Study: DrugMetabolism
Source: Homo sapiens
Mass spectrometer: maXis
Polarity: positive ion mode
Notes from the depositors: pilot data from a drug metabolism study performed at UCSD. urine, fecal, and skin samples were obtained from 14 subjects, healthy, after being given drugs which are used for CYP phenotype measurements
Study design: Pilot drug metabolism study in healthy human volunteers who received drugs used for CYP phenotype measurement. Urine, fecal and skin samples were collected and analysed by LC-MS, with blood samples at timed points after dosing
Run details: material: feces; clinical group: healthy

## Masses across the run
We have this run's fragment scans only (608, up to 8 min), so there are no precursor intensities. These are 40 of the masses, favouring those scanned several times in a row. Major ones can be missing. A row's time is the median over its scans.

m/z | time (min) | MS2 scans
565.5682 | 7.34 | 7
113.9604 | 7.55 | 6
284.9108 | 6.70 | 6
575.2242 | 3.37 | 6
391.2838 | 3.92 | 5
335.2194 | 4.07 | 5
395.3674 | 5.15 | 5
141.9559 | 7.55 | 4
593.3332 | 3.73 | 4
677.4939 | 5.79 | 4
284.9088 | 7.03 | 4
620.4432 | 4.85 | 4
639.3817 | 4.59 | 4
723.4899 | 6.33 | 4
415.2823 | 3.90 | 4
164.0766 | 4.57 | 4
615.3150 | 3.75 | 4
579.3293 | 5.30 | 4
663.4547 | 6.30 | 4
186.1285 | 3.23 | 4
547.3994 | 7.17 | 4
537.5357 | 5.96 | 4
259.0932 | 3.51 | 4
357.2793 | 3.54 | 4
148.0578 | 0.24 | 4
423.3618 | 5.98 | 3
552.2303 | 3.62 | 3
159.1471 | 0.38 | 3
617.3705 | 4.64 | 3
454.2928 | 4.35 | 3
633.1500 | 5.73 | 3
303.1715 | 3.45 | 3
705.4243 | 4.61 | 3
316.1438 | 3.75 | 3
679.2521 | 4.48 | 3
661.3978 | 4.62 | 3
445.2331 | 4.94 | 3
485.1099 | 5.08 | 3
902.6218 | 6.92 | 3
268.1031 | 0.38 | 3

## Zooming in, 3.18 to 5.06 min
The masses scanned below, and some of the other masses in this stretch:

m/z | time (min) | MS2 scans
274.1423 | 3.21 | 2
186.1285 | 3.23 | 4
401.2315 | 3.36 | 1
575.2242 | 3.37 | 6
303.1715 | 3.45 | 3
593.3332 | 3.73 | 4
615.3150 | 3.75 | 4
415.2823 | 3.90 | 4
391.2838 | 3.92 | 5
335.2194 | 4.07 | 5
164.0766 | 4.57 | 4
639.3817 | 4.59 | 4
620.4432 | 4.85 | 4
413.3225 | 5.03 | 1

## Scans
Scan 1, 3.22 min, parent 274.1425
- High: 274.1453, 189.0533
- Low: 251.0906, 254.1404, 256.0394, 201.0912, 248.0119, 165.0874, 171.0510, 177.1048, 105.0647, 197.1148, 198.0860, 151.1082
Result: Tentative composition C16H20NO3+. This scan alone may not settle the call.

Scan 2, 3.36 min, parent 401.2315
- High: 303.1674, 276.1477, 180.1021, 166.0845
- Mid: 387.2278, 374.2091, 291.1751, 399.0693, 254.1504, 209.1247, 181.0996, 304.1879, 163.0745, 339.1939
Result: No formula scored well. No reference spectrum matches.

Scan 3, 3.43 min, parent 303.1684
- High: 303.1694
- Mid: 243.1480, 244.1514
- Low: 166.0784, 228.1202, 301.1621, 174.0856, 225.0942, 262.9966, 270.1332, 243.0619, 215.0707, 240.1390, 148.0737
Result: Ion C17H23N2O3+, likely [M+H]+ of C17H22N2O3; structure open. This scan alone may not settle the call. Confidence 0.74.
Peaks:
148.0737 C9H10NO+
215.0707 C13H11O3+
240.1390 C16H18NO+
243.1480 C15H19N2O+
303.1694 C17H23N2O3+ precursor

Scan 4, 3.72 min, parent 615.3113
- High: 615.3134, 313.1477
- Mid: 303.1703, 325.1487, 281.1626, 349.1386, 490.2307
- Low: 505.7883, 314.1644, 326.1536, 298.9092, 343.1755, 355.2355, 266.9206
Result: [M+Na]+ of C33H44N4O6; best candidate, uncertain: Urobilinogen, CCC1=C(C)C(Cc2[nH]c(Cc3[nH]c(CC4NC(=O)C(C)=C4CC)c(C)c3CCC(=O)O)c(CCC(=O)O)c2C)NC1=O. This scan alone may not settle the call. Confidence 0.62.
Candidates for C33H44N4O6 [M+Na]+, with the chance of each:
Urobilinogen, CCC1=C(C)C(Cc2[nH]c(Cc3[nH]c(CC4NC(=O)C(C)=C4CC)c(C)c3CCC(=O)O)c(CCC(=O)O)c2C)NC1=O: 62%
CCC1=C(C)C(Cc2[nH]c(Cc3[nH]c(CC4NC(=O)C(CC)=C4C)c(C)c3CCC(=O)O)c(CCC(=O)O)c2C)NC1=O: 8%
none of these: 30%

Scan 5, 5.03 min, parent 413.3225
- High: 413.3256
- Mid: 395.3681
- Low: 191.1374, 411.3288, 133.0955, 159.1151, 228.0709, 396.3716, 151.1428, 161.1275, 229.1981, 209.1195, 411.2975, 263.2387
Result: Tentative composition C22H46NaO5+. This ion alone may not settle the call.

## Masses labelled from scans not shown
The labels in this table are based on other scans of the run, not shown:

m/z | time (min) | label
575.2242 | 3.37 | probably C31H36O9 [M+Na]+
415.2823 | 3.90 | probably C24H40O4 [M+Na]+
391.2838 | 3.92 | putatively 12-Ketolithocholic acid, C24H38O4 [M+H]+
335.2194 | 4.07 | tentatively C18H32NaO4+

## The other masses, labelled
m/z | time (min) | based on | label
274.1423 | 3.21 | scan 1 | tentatively C16H20NO3+
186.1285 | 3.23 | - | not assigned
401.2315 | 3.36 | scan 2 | not assigned
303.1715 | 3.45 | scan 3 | probably C17H22N2O3 [M+H]+
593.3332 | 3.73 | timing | probably [M+H]+ of the molecule that gives 615.3150 (tentatively Urobilinogen)
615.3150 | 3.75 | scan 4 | tentatively Urobilinogen, C33H44N4O6 [M+Na]+
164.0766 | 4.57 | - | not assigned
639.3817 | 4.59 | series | probably an ethoxylated polymer, in a series with steps of C2H4O
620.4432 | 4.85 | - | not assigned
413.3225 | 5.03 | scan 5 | tentatively C22H46NaO5+

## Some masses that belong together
- At 3.75 min, 2 masses probably come from one molecule, tentatively Urobilinogen (C33H44N4O6): 615.3150 [M+Na]+ and 593.3332 [M+H]+.